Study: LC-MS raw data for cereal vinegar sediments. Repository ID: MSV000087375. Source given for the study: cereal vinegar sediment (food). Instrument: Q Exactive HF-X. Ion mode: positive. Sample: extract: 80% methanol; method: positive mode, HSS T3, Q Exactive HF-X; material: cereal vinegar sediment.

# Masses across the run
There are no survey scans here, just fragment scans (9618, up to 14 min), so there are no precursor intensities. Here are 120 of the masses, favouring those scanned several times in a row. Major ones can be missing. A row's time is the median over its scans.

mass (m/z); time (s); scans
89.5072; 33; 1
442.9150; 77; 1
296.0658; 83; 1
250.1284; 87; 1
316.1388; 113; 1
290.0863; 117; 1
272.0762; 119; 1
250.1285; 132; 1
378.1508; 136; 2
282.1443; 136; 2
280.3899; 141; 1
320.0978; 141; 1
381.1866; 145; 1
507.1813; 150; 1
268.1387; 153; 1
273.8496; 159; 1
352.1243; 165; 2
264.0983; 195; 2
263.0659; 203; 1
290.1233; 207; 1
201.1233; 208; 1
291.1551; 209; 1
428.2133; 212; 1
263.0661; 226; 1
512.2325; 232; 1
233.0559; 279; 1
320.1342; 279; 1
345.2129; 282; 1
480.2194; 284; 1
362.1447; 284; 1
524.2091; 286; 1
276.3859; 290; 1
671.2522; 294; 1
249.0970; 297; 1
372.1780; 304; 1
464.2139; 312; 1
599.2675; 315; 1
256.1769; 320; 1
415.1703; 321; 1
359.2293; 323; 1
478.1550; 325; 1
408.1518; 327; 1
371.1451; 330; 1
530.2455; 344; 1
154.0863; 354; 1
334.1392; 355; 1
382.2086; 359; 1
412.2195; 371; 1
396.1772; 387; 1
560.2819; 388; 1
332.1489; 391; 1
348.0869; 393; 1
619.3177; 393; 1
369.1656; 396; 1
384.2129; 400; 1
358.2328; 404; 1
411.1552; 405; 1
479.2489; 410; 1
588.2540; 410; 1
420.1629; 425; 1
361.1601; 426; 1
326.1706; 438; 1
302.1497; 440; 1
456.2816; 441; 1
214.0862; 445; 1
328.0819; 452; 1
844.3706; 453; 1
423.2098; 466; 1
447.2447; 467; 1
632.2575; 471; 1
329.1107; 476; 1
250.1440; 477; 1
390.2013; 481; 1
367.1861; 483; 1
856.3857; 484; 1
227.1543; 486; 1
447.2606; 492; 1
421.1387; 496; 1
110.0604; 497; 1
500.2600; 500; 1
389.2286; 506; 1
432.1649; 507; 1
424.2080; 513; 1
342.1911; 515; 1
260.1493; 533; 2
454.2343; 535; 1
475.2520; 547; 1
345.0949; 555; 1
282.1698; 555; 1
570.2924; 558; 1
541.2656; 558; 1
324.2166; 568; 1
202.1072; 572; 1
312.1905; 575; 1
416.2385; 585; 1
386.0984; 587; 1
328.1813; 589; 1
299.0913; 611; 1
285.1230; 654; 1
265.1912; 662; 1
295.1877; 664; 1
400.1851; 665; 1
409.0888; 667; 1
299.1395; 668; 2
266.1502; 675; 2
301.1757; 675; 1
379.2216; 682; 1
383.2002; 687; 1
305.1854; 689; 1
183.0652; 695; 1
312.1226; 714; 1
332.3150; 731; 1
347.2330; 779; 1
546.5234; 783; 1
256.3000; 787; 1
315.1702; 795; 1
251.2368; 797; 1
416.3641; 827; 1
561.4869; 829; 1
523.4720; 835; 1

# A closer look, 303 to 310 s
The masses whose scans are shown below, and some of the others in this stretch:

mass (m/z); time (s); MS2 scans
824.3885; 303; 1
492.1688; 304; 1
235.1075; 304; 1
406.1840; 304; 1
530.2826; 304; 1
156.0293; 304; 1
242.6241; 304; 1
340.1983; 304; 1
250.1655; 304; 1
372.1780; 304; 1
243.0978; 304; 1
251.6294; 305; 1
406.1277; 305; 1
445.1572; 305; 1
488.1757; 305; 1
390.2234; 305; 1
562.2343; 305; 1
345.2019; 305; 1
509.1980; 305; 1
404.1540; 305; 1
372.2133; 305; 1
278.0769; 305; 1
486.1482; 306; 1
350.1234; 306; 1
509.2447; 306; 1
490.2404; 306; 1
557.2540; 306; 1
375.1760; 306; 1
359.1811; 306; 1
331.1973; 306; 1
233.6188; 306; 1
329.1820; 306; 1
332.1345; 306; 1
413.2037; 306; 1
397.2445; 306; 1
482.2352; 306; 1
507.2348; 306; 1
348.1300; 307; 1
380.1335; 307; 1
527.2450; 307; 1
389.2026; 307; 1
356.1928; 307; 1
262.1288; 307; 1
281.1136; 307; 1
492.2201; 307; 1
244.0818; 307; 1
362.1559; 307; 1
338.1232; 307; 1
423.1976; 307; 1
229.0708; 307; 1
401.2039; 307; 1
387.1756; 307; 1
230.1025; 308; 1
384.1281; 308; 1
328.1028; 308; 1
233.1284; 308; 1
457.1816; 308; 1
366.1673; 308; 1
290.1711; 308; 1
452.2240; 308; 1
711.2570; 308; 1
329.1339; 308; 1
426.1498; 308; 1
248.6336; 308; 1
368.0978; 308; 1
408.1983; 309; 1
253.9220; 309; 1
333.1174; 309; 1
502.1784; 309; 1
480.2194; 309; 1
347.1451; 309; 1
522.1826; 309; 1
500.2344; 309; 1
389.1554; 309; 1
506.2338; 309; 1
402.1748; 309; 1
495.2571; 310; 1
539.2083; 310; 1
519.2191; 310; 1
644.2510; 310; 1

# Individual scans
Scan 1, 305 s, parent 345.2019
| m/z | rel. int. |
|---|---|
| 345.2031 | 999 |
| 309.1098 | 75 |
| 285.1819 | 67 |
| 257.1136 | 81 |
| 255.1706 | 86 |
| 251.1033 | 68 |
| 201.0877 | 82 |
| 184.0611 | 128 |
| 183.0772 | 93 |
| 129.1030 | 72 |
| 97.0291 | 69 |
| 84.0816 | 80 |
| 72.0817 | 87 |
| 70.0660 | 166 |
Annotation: Tentative composition C16H29N2O6+. This spectrum alone may not be enough to confirm it. Estimated probability 0.66.
Fragment ions: 70.0660 C4H8N+ | 72.0817 C4H10N+ | 84.0816 C5H10N+ | 97.0291 C5H5O2+ | 129.1030 C6H13N2O+ | 183.0772 C8H11N2O3+ | 184.0611 C8H10NO4+ | 201.0877 C8H13N2O4+ | 255.1706 C13H23N2O3+ | 257.1136 C11H17N2O5+ | 285.1819 C14H25N2O4+ | 345.2031 C16H29N2O6+ precursor

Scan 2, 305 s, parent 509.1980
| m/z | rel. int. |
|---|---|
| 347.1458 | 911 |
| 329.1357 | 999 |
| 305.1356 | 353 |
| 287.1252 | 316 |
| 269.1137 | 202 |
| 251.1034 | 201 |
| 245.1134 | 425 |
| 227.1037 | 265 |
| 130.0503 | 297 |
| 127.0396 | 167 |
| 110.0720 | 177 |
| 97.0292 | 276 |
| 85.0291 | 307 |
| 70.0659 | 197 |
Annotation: Likely formula C20H32N2O13 ([M+H]+, ion C20H33N2O13+). Estimated probability 0.84.
Fragment ions: 70.0659 C4H8N+ | 85.0291 C4H5O2+ | 97.0292 C5H5O2+ | 127.0396 C6H7O3+ | 130.0503 C5H8NO3+ | 227.1037 C10H15N2O4+ | 245.1134 C10H17N2O5+ | 251.1034 C12H15N2O4+ | 269.1137 C12H17N2O5+ | 287.1252 C12H19N2O6+ | 305.1356 C12H21N2O7+ | 329.1357 C14H21N2O7+ | 347.1458 C14H23N2O8+

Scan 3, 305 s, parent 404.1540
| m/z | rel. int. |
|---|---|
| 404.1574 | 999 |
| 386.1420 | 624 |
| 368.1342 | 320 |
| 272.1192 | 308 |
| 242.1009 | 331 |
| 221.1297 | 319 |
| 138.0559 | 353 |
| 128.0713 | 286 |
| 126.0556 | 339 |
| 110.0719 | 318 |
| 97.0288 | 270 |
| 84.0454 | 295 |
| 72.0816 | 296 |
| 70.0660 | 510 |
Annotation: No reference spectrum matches. Formula: undetermined. Precursor loses 2 H2O to 368.1342. By mass alone: 138.0559 C7H8NO2+, 128.0713 C6H10NO2+, 126.0556 C6H8NO2+, 110.0719 C5H8N3+, 97.0288 C5H5O2+, 84.0454 C4H6NO+, 72.0816 C4H10N+, 70.0660 C4H8N+. Often a marker: 110.0719 (histidine immonium), 84.0454 (glutamate or glutamine fragment), 70.0660 (proline immonium); isomers are possible.

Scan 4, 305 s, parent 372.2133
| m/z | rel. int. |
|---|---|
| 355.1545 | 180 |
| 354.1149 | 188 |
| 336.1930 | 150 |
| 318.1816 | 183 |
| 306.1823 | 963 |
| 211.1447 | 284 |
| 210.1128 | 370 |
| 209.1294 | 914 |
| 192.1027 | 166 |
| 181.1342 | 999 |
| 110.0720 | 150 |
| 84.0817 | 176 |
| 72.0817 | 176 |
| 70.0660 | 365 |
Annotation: Composition C17H30N3O6+; not identified further. Another ion of the same compound would help confirm this. Estimated probability 0.90.
Fragment ions: 70.0660 C4H8N+ | 72.0817 C4H10N+ | 84.0817 C5H10N+ | 110.0720 C5H8N3+ | 181.1342 C10H17N2O+ | 192.1027 C11H14NO2+ | 209.1294 C11H17N2O2+ | 210.1128 C11H16NO3+ | 211.1447 C11H19N2O2+ | 306.1823 C16H24N3O3+ | 318.1816 C17H24N3O3+ | 336.1930 C17H26N3O4+

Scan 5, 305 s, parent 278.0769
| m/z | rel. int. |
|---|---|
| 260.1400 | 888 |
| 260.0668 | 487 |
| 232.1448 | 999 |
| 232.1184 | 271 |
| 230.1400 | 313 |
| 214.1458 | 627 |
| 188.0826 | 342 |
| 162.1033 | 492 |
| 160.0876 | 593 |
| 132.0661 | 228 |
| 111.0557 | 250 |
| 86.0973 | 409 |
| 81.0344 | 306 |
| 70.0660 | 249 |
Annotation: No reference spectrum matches. Formula: undetermined. Precursor loses H2O to 260.0668. By mass alone: 160.0876 C9H10N3+, 132.0661 C5H10NO3+, 111.0557 C5H7N2O+, 81.0344 C5H5O+, 70.0660 C4H8N+. Often a marker: 70.0660 (proline immonium); isomers are possible.

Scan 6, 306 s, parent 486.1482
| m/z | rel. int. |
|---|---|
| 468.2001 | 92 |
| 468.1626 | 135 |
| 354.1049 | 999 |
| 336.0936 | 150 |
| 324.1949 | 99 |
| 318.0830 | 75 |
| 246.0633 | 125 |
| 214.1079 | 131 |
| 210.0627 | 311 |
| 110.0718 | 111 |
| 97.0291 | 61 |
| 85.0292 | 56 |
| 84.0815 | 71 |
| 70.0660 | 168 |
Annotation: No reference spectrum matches. Formula: undetermined. By mass alone: 110.0718 C5H8N3+, 97.0291 C5H5O2+, 85.0292 C4H5O2+, 84.0815 C5H10N+, 70.0660 C4H8N+. Often a marker: 70.0660 (proline immonium); isomers are possible.

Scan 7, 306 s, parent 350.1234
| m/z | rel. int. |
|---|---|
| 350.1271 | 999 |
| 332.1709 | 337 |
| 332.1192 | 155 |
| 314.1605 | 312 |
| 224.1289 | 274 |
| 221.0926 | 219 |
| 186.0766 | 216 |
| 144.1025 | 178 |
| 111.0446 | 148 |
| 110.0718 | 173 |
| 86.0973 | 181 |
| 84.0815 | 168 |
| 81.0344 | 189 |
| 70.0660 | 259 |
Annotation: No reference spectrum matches. Formula: undetermined. By mass alone: 144.1025 C7H14NO2+, 111.0446 C6H7O2+, 110.0718 C5H8N3+, 86.0973 C5H12N+, 84.0815 C5H10N+, 81.0344 C5H5O+, 70.0660 C4H8N+. Often a marker: 110.0718 (histidine immonium), 86.0973 (leucine or isoleucine immonium), 84.0815 (lysine or pipecolate immonium); isomers are possible.

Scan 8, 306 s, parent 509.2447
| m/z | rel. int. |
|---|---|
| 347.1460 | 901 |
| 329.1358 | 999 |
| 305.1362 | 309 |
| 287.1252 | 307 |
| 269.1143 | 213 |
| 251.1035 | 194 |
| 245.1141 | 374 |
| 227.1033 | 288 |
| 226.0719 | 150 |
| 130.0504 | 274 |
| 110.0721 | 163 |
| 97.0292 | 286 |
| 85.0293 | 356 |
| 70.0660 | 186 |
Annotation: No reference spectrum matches. Ranked ion formulas (unconfirmed): C20H37N4O11+, score 0.19. By mass alone: 130.0504 C5H8NO3+, 110.0721 C5H8N3+, 97.0292 C5H5O2+, 85.0293 C4H5O2+, 70.0660 C4H8N+. Often a marker: 110.0721 (histidine immonium), 70.0660 (proline immonium); isomers are possible.

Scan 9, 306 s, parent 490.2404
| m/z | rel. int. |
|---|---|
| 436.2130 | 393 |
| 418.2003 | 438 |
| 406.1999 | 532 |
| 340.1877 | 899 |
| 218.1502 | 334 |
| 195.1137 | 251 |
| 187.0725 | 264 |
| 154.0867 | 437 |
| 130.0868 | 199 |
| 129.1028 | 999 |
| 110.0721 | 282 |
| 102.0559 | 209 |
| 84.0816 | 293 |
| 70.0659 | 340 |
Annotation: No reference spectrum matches. Formula: undetermined. By mass alone: 154.0867 C8H12NO2+, 130.0868 C6H12NO2+, 129.1028 C6H13N2O+, 110.0721 C5H8N3+, 102.0559 C4H8NO2+, 84.0816 C5H10N+, 70.0659 C4H8N+. Often a marker: 110.0721 (histidine immonium), 84.0816 (lysine or pipecolate immonium), 70.0659 (proline immonium); isomers are possible.

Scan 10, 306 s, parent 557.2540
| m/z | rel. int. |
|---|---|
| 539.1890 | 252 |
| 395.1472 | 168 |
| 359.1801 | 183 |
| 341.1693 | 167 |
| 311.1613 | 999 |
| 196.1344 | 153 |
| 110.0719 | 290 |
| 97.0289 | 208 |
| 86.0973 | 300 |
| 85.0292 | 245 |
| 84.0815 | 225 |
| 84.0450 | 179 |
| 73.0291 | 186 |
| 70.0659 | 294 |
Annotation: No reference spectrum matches. Formula: undetermined. By mass alone: 110.0719 C5H8N3+, 97.0289 C5H5O2+, 86.0973 C5H12N+, 85.0292 C4H5O2+, 84.0815 C5H10N+, 84.0450 C4H6NO+, 73.0291 C3H5O2+, 70.0659 C4H8N+. Often a marker: 110.0719 (histidine immonium), 86.0973 (leucine or isoleucine immonium), 84.0815 (lysine or pipecolate immonium); isomers are possible.

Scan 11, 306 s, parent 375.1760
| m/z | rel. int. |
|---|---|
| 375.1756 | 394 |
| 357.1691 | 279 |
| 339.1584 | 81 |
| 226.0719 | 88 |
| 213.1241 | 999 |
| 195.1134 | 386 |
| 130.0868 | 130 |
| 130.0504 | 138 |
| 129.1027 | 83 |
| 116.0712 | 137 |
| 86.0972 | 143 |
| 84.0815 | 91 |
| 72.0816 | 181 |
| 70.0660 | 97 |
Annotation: Tentative composition C16H27N2O8+. Estimated probability 0.84.
Fragment ions: 70.0660 C4H8N+ | 72.0816 C4H10N+ | 84.0815 C5H10N+ | 86.0972 C5H12N+ | 116.0712 C5H10NO2+ | 129.1027 C6H13N2O+ | 130.0504 C5H8NO3+ | 130.0868 C6H12NO2+ | 195.1134 C10H15N2O2+ | 213.1241 C10H17N2O3+ | 226.0719 C10H12NO5+ | 375.1756 C16H27N2O8+ precursor

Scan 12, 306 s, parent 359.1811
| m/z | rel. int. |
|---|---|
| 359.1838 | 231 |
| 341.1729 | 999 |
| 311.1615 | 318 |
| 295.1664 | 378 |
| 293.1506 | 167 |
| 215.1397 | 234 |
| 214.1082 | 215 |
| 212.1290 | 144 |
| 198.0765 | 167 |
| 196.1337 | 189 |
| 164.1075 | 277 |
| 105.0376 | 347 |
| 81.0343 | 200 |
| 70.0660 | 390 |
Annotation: Composition C16H27N2O7+; not identified further. Estimated probability 0.97.
Fragment ions: 70.0660 C4H8N+ | 81.0343 C5H5O+ | 164.1075 C10H14NO+ | 196.1337 C11H18NO2+ | 198.0765 C9H12NO4+ | 212.1290 C11H18NO3+ | 214.1082 C10H16NO4+ | 215.1397 C10H19N2O3+ | 293.1506 C15H21N2O4+ | 295.1664 C15H23N2O4+ | 311.1615 C15H23N2O5+ | 341.1729 C16H25N2O6+ | 359.1838 C16H27N2O7+ precursor

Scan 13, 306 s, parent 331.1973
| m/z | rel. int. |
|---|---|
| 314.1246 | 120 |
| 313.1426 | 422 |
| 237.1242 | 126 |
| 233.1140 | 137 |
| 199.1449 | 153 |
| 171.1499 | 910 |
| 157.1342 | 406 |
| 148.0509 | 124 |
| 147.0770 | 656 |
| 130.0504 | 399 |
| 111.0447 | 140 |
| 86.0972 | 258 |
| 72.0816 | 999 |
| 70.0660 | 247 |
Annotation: Tentative composition C14H27N4O5+. Estimated probability 0.79.
Fragment ions: 70.0660 C4H8N+ | 72.0816 C4H10N+ | 86.0972 C5H12N+ | 111.0447 C6H7O2+ | 130.0504 C5H8NO3+ | 147.0770 C5H11N2O3+ | 148.0509 C7H6N3O+ | 157.1342 C8H17N2O+ | 171.1499 C9H19N2O+ | 199.1449 C10H19N2O2+ | 233.1140 C9H17N2O5+ | 237.1242 C12H17N2O3+
Structure candidates for C14H26N4O5 [M+H]+, most likely first: Ala-Leu-Gln, CC(C)CC(NC(=O)C(C)N)C(=O)NC(CCC(N)=O)C(=O)O, p=6% | Leu-Ala-Gln, CC(C)CC(N)C(=O)NC(C)C(=O)NC(CCC(N)=O)C(=O)O, p=4% | Ala-Ile-Gln, CCC(C)C(NC(=O)C(C)N)C(=O)NC(CCC(N)=O)C(=O)O, p=4% | other, p=86%

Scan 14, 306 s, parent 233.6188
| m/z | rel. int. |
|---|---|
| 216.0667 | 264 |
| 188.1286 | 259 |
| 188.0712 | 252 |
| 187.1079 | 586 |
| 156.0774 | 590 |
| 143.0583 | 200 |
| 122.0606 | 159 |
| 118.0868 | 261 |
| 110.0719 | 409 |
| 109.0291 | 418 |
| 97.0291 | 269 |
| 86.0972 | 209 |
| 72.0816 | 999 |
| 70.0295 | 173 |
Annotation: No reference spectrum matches. Formula: undetermined.

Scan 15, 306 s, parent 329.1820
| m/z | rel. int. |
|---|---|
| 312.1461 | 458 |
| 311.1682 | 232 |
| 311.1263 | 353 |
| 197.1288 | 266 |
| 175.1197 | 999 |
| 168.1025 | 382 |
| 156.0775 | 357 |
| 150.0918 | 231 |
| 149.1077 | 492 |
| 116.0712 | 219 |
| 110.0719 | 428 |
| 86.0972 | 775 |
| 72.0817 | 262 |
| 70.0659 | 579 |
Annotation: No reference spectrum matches. Ranked ion formulas (unconfirmed): C14H25N4O5+, score 0.80. Top candidate: [M+H]+ of C14H24N4O5. If C14H25N4O5+: fragments: 197.1288 C10H17N2O2+, 175.1197 C6H15N4O2+, 168.1025 C9H14NO2+, 156.0775 C6H10N3O2+, 150.0918 C9H12NO+, 149.1077 C9H13N2+, 116.0712 C5H10NO2+, 110.0719 C5H8N3+, 86.0972 C5H12N+, 72.0817 C4H10N+, 70.0659 C4H8N+.

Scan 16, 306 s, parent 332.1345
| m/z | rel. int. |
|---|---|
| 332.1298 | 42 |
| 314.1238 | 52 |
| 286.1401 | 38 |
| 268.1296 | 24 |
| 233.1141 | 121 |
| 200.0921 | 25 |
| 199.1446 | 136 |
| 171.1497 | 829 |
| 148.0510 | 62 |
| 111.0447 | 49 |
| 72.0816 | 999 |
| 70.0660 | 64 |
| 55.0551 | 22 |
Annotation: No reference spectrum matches. Formula: undetermined. By mass alone: 72.0816 C4H10N+, 70.0660 C4H8N+.

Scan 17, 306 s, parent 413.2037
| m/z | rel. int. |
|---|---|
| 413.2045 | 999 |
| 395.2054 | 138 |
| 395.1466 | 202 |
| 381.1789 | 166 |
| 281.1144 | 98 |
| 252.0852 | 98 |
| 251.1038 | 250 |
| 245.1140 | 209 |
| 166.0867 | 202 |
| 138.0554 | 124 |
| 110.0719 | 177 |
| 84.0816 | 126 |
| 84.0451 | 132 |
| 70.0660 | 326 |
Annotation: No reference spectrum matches. Ranked ion formulas (unconfirmed): C18H29N4O7+, score 0.45; C21H30N2NaO5+, score 0.10. Precursor loses CH4O to 381.1789. By mass alone: 138.0554 C7H8NO2+, 110.0719 C5H8N3+, 84.0816 C5H10N+, 84.0451 C4H6NO+, 70.0660 C4H8N+. Often a marker: 110.0719 (histidine immonium), 84.0816 (lysine or pipecolate immonium), 84.0451 (glutamate or glutamine fragment); isomers are possible.

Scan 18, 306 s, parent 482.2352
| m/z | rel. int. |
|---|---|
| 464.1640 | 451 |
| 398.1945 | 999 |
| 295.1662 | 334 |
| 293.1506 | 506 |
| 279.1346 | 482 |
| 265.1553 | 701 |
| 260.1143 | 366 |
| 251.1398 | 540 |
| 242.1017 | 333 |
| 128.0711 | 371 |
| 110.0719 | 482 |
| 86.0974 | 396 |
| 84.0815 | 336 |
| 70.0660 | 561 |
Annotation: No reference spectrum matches. Formula: undetermined. By mass alone: 128.0711 C6H10NO2+, 110.0719 C5H8N3+, 86.0974 C5H12N+, 84.0815 C5H10N+, 70.0660 C4H8N+. Often a marker: 110.0719 (histidine immonium), 86.0974 (leucine or isoleucine immonium), 84.0815 (lysine or pipecolate immonium); isomers are possible.

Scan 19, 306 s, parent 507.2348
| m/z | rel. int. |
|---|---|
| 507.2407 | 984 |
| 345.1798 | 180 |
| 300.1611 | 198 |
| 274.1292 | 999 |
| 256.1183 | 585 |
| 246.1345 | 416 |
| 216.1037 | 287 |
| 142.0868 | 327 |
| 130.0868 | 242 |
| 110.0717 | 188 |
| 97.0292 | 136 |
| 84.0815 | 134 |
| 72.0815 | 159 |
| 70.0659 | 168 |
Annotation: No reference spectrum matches. Formula: undetermined. By mass alone: 142.0868 C7H12NO2+, 130.0868 C6H12NO2+, 110.0717 C5H8N3+, 97.0292 C5H5O2+, 84.0815 C5H10N+, 72.0815 C4H10N+, 70.0659 C4H8N+. Often a marker: 110.0717 (histidine immonium), 70.0659 (proline immonium); isomers are possible.

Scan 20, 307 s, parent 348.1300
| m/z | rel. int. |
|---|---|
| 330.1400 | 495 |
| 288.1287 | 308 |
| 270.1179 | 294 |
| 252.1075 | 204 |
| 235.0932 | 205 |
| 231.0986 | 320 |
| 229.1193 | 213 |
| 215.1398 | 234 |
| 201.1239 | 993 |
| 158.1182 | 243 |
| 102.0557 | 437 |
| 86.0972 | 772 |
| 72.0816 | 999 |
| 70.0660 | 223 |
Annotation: Tentative composition C14H22NO9+. Another ion of the same compound would help confirm this.

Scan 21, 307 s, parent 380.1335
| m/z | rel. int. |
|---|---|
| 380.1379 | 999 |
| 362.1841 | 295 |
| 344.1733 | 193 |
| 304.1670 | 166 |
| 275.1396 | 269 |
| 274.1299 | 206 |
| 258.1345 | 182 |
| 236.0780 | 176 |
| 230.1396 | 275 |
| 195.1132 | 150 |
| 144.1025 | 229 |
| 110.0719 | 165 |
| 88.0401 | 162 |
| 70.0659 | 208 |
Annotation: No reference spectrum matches. Formula: undetermined. By mass alone: 144.1025 C7H14NO2+, 110.0719 C5H8N3+, 88.0401 C3H6NO2+, 70.0659 C4H8N+. Often a marker: 110.0719 (histidine immonium), 70.0659 (proline immonium); isomers are possible.

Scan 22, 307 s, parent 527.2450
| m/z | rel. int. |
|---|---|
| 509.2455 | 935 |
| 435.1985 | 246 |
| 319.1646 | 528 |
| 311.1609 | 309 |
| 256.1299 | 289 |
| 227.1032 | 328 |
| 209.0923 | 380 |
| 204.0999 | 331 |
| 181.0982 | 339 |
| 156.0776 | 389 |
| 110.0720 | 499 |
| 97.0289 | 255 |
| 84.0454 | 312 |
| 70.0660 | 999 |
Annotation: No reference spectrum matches. Formula: undetermined. By mass alone: 156.0776 C6H10N3O2+, 110.0720 C5H8N3+, 97.0289 C5H5O2+, 84.0454 C4H6NO+, 70.0660 C4H8N+. Often a marker: 110.0720 (histidine immonium), 84.0454 (glutamate or glutamine fragment), 70.0660 (proline immonium); isomers are possible.

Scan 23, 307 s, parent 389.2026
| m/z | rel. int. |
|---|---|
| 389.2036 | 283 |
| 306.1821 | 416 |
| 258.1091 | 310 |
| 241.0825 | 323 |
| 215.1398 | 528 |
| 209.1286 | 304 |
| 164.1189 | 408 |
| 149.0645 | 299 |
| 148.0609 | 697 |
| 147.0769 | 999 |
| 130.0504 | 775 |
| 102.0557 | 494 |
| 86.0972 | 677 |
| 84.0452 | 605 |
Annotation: Likely formula C16H28N4O7 ([M+H]+, ion C16H29N4O7+). Estimated probability 0.72.
Fragment ions: 84.0452 C4H6NO+ | 86.0972 C5H12N+ | 102.0557 C4H8NO2+ | 130.0504 C5H8NO3+ | 147.0769 C5H11N2O3+ | 148.0609 C5H10NO4+ | 164.1189 C9H14N3+ | 209.1286 C11H17N2O2+ | 215.1398 C10H19N2O3+ | 241.0825 C10H13N2O5+ | 258.1091 C10H16N3O5+ | 389.2036 C16H29N4O7+ precursor
Structure candidates for C16H28N4O7 [M+H]+, most likely first: Ile-Glu-Gln, CCC(C)C(N)C(=O)NC(CCC(=O)O)C(=O)NC(CCC(N)=O)C(=O)O, p=13% | Leu-Glu-Gln, CC(C)CC(N)C(=O)NC(CCC(=O)O)C(=O)NC(CCC(N)=O)C(=O)O, p=10% | Glu-Gln-Leu, CC(C)CC(NC(=O)C(CCC(N)=O)NC(=O)C(N)CCC(=O)O)C(=O)O, p=7% | other, p=70%

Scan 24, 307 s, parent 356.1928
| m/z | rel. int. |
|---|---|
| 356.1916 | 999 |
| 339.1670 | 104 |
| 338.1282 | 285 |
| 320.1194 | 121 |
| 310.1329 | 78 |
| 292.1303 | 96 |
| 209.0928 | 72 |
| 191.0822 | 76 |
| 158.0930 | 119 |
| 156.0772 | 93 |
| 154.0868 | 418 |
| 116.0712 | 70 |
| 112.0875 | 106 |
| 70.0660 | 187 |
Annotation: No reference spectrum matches. Formula: undetermined. Precursor loses NH3 to 339.1670. By mass alone: 158.0930 C6H12N3O2+, 156.0772 C6H10N3O2+, 154.0868 C8H12NO2+, 116.0712 C5H10NO2+, 112.0875 C5H10N3+, 70.0660 C4H8N+. Often a marker: 70.0660 (proline immonium); isomers are possible.

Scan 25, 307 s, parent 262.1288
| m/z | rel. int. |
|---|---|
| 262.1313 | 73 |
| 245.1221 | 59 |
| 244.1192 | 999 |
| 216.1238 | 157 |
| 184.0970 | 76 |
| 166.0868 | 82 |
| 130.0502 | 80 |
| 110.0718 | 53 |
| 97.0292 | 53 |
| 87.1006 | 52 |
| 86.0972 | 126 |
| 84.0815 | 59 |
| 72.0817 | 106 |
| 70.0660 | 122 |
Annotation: Likely formula C11H19NO6 ([M+H]+, ion C11H20NO6+). Estimated probability 0.86. Class: Carboxylic acids and derivatives.
Fragment ions: 70.0660 C4H8N+ | 72.0817 C4H10N+ | 84.0815 C5H10N+ | 86.0972 C5H12N+ | 97.0292 C5H5O2+ | 130.0502 C5H8NO3+ | 166.0868 C9H12NO2+ | 184.0970 C9H14NO3+ | 216.1238 C10H18NO4+ | 244.1192 C11H18NO5+ | 262.1313 C11H20NO6+ precursor

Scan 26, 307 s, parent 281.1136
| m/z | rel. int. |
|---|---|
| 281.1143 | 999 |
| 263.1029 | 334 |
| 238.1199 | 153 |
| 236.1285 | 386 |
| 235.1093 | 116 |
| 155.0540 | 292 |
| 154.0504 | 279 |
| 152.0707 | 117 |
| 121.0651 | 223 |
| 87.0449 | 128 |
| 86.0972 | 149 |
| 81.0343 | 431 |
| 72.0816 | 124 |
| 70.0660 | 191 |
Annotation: Tentative composition C13H17N2O5+. This scan alone may not settle the call. Estimated probability 0.74.
Fragment ions: 70.0660 C4H8N+ | 72.0816 C4H10N+ | 81.0343 C5H5O+ | 86.0972 C5H12N+ | 87.0449 C4H7O2+ | 121.0651 C8H9O+ | 152.0707 C8H10NO2+ | 154.0504 C7H8NO3+ | 235.1093 C12H15N2O3+ | 263.1029 C13H15N2O4+ | 281.1143 C13H17N2O5+ precursor

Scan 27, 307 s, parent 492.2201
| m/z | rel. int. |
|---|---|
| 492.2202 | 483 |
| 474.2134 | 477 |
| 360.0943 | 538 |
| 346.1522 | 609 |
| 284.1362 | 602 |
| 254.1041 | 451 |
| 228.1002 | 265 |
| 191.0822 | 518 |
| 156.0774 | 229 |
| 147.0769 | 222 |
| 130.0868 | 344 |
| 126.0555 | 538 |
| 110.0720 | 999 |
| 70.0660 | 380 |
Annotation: Tentative composition C21H30N7O7+. Estimated probability 0.81.
Fragment ions: 70.0660 C4H8N+ | 110.0720 C5H8N3+ | 126.0555 C6H8NO2+ | 130.0868 C6H12NO2+ | 147.0769 C5H11N2O3+ | 156.0774 C6H10N3O2+ | 191.0822 C10H11N2O2+ | 228.1002 C10H10N7+ | 284.1362 C11H18N5O4+ | 346.1522 C16H20N5O4+ | 360.0943 C15H14N5O6+ | 474.2134 C21H28N7O6+ | 492.2202 C21H30N7O7+ precursor

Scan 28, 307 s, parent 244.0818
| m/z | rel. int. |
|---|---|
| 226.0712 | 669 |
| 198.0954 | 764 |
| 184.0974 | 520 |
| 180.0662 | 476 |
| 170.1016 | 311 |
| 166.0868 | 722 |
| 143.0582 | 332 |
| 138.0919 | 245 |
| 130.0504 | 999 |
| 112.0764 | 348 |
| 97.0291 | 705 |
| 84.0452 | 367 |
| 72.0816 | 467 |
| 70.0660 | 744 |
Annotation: Likely formula C10H13NO6 ([M+H]+, ion C10H14NO6+). Estimated probability 0.88. Class: Carboxylic acids and derivatives.
Fragment ions: 70.0660 C4H8N+ | 72.0816 C4H10N+ | 84.0452 C4H6NO+ | 97.0291 C5H5O2+ | 112.0764 C6H10NO+ | 130.0504 C5H8NO3+ | 138.0919 C8H12NO+ | 166.0868 C9H12NO2+ | 180.0662 C9H10NO3+ | 226.0712 C10H12NO5+

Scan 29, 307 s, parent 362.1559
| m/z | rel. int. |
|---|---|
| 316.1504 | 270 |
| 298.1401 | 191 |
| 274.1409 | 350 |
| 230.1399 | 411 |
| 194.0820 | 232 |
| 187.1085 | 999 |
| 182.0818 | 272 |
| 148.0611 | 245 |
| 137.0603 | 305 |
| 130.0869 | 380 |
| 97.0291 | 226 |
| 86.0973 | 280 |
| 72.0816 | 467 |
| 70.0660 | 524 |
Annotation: Likely formula C14H23N3O8 ([M+H]+, ion C14H24N3O8+). Estimated probability 0.98.
Fragment ions: 70.0660 C4H8N+ | 72.0816 C4H10N+ | 86.0973 C5H12N+ | 97.0291 C5H5O2+ | 130.0869 C6H12NO2+ | 137.0603 C8H9O2+ | 148.0611 C5H10NO4+ | 182.0818 C9H12NO3+ | 187.1085 C8H15N2O3+ | 194.0820 C10H12NO3+ | 230.1399 C11H20NO4+ | 274.1409 C11H20N3O5+ | 298.1401 C13H20N3O5+

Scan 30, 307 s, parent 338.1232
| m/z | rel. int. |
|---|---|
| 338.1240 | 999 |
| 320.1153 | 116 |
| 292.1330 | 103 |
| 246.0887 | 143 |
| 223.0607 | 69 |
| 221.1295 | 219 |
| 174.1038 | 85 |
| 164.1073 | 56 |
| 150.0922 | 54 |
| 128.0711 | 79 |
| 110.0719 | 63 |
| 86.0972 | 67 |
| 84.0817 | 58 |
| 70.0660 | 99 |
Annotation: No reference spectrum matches. Formula: undetermined. Precursor loses H2O to 320.1153. By mass alone: 150.0922 C9H12NO+, 128.0711 C6H10NO2+, 110.0719 C5H8N3+, 86.0972 C5H12N+, 84.0817 C5H10N+, 70.0660 C4H8N+. Often a marker: 110.0719 (histidine immonium), 86.0972 (leucine or isoleucine immonium), 84.0817 (lysine or pipecolate immonium); isomers are possible.

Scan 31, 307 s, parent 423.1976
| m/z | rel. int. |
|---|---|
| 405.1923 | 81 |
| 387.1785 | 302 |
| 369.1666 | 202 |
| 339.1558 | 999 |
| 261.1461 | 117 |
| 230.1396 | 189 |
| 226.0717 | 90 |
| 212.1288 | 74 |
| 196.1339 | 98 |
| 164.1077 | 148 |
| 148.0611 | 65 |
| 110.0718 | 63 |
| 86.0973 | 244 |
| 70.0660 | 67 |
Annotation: Likely formula C17H30N2O10 ([M+H]+, ion C17H31N2O10+). Estimated probability 0.97. Class: Carboxylic acids and derivatives.
Fragment ions: 70.0660 C4H8N+ | 86.0973 C5H12N+ | 148.0611 C5H10NO4+ | 164.1077 C10H14NO+ | 196.1339 C11H18NO2+ | 212.1288 C11H18NO3+ | 226.0717 C10H12NO5+ | 230.1396 C11H20NO4+ | 261.1461 C11H21N2O5+ | 339.1558 C16H23N2O6+ | 369.1666 C17H25N2O7+ | 387.1785 C17H27N2O8+
Structure candidates for C17H30N2O10 [M+H]+, most likely first: CC(C)CC(NCC(=O)C(O)C(O)C(O)CO)C(=O)NC(CCC(=O)O)C(=O)O (in silico), p=14% | N-Fructosyl isoleucylglutamate, CCC(C)C(NCC1(O)OCC(O)C(O)C1O)C(=O)NC(CCC(=O)O)C(=O)O, p=5% | CCC(C)C(NCC(=O)C(O)C(O)C(O)CO)C(=O)NC(CCC(=O)O)C(=O)O (in silico), p=3% | other, p=78%

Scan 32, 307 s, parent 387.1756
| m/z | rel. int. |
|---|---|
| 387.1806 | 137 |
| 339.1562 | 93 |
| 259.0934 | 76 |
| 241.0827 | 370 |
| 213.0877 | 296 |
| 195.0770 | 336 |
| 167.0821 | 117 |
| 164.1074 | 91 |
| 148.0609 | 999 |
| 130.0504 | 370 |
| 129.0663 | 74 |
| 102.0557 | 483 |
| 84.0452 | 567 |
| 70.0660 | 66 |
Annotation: Comes out with scan 31, and the two masses fit one molecule, C17H30N2O10, as [M+H]+ there and [M+H-2H2O]+ here. So this ion is probably C17H27N2O8+.
Fragment ions: 70.0660 C4H8N+ | 84.0452 C4H6NO+ | 102.0557 C4H8NO2+ | 129.0663 C5H9N2O2+ | 130.0504 C5H8NO3+ | 148.0609 C5H10NO4+ | 164.1074 C10H14NO+ | 167.0821 C8H11N2O2+ | 195.0770 C9H11N2O3+ | 213.0877 C9H13N2O4+ | 241.0827 C10H13N2O5+ | 259.0934 C10H15N2O6+ | 339.1562 C16H23N2O6+ | 387.1806 C17H27N2O8+ precursor

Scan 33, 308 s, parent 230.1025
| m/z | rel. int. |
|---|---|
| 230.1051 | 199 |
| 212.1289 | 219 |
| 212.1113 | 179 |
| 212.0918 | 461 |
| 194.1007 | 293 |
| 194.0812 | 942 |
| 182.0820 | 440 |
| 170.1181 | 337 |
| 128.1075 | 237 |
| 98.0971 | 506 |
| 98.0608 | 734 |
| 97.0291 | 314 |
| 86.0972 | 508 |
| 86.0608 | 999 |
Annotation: Composition C10H16NO5+; not identified further. Estimated probability 1.00.
Fragment ions: 86.0608 C4H8NO+ | 86.0972 C5H12N+ | 97.0291 C5H5O2+ | 98.0608 C5H8NO+ | 98.0971 C6H12N+ | 128.1075 C7H14NO+ | 182.0820 C9H12NO3+ | 194.0812 C10H12NO3+ | 212.0918 C10H14NO4+ | 230.1051 C10H16NO5+ precursor

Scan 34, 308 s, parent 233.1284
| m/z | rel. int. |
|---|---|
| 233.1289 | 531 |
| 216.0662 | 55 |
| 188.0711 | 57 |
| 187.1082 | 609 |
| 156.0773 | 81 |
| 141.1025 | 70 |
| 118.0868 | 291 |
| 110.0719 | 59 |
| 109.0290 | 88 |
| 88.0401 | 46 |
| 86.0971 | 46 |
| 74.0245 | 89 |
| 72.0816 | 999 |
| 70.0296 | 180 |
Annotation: Tentative composition C13H17N2O2+. This spectrum alone may not be enough to confirm it. Estimated probability 0.75.
Fragment ions: 70.0296 C3H4NO+ | 72.0816 C4H10N+ | 74.0245 C2H4NO2+ | 86.0971 C5H12N+ | 88.0401 C3H6NO2+ | 109.0290 C6H5O2+ | 118.0868 C5H12NO2+ | 141.1025 C7H13N2O+ | 188.0711 C11H10NO2+ | 233.1289 C13H17N2O2+ precursor

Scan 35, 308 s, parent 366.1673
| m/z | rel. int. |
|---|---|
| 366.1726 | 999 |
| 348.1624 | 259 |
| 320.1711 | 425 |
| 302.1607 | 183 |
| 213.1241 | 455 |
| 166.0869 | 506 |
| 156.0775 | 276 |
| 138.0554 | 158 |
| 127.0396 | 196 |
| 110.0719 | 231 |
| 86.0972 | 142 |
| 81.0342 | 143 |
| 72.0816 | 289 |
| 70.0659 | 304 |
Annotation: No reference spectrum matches. Formula: undetermined. By mass alone: 156.0775 C6H10N3O2+, 138.0554 C7H8NO2+, 127.0396 C6H7O3+, 110.0719 C5H8N3+, 86.0972 C5H12N+, 81.0342 C5H5O+, 72.0816 C4H10N+, 70.0659 C4H8N+. Often a marker: 110.0719 (histidine immonium), 86.0972 (leucine or isoleucine immonium), 70.0659 (proline immonium); isomers are possible.

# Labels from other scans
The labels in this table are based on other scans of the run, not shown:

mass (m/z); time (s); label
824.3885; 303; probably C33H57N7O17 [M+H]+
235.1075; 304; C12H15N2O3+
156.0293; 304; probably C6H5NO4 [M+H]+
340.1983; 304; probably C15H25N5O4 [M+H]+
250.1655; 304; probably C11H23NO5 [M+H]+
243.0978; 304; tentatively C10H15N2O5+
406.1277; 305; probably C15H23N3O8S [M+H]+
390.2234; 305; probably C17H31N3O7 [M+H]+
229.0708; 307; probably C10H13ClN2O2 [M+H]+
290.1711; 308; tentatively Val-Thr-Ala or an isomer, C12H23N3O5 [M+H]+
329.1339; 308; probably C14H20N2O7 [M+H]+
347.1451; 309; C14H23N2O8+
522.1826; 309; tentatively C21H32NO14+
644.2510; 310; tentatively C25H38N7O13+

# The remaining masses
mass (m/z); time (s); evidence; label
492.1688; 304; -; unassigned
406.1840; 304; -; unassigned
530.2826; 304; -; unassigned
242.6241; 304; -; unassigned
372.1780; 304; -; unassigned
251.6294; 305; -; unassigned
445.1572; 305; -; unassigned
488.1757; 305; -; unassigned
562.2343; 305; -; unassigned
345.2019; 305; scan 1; tentatively C16H29N2O6+
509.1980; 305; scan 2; probably C20H32N2O13 [M+H]+
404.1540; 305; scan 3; unassigned
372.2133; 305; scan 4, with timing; probably [M+H-H2O]+ of the molecule that gives 390.2234 (C17H31N3O7)
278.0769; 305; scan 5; unassigned
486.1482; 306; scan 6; unassigned
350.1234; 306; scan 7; unassigned
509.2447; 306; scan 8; unassigned
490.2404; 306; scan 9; unassigned
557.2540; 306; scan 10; unassigned
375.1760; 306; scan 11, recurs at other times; tentatively C16H27N2O8+ (perhaps background, or a peak's tail)
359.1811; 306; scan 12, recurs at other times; C16H27N2O7+ (perhaps background, or a peak's tail)
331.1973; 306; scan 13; tentatively C14H27N4O5+
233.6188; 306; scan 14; unassigned
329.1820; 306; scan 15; unassigned
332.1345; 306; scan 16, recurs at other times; unassigned (perhaps background, or a peak's tail)
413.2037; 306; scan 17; unassigned
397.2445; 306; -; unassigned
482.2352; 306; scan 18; unassigned
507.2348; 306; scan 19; unassigned
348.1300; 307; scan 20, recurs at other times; tentatively C14H22NO9+ (perhaps background, or a peak's tail)
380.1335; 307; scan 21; unassigned
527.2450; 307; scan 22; unassigned
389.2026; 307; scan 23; probably C16H28N4O7 [M+H]+
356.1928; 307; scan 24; unassigned
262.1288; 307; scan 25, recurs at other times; probably C11H19NO6 [M+H]+ (perhaps background, or a peak's tail)
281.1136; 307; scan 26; tentatively C13H17N2O5+
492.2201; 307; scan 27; tentatively C21H30N7O7+
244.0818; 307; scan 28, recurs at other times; probably C10H13NO6 [M+H]+ (perhaps background, or a peak's tail)
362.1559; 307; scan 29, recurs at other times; probably C14H23N3O8 [M+H]+ (perhaps background, or a peak's tail)
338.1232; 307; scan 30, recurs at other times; unassigned (perhaps background, or a peak's tail)
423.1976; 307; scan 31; probably C17H30N2O10 [M+H]+
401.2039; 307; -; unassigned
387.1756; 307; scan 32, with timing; probably [M+H-2H2O]+ of the molecule that gives 423.1976 (C17H30N2O10)
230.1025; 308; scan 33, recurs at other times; C10H16NO5+ (perhaps background, or a peak's tail)
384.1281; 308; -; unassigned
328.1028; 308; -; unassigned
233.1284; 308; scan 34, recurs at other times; tentatively C13H17N2O2+ (perhaps background, or a peak's tail)
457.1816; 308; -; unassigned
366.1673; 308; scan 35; unassigned
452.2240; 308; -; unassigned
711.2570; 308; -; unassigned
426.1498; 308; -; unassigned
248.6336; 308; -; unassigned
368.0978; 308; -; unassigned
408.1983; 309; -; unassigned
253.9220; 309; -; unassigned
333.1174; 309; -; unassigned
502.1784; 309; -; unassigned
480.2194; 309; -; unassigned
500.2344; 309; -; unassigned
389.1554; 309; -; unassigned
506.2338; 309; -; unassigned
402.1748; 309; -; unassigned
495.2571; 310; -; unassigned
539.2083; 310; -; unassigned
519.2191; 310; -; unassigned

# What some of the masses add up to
- At 305 s, 2 masses probably come from one molecule, C17H31N3O7: 390.2234 [M+H]+ and 372.2133 [M+H-H2O]+.
- At 307 s, 2 masses probably come from one molecule, C17H30N2O10: 423.1976 [M+H]+ and 387.1756 [M+H-2H2O]+.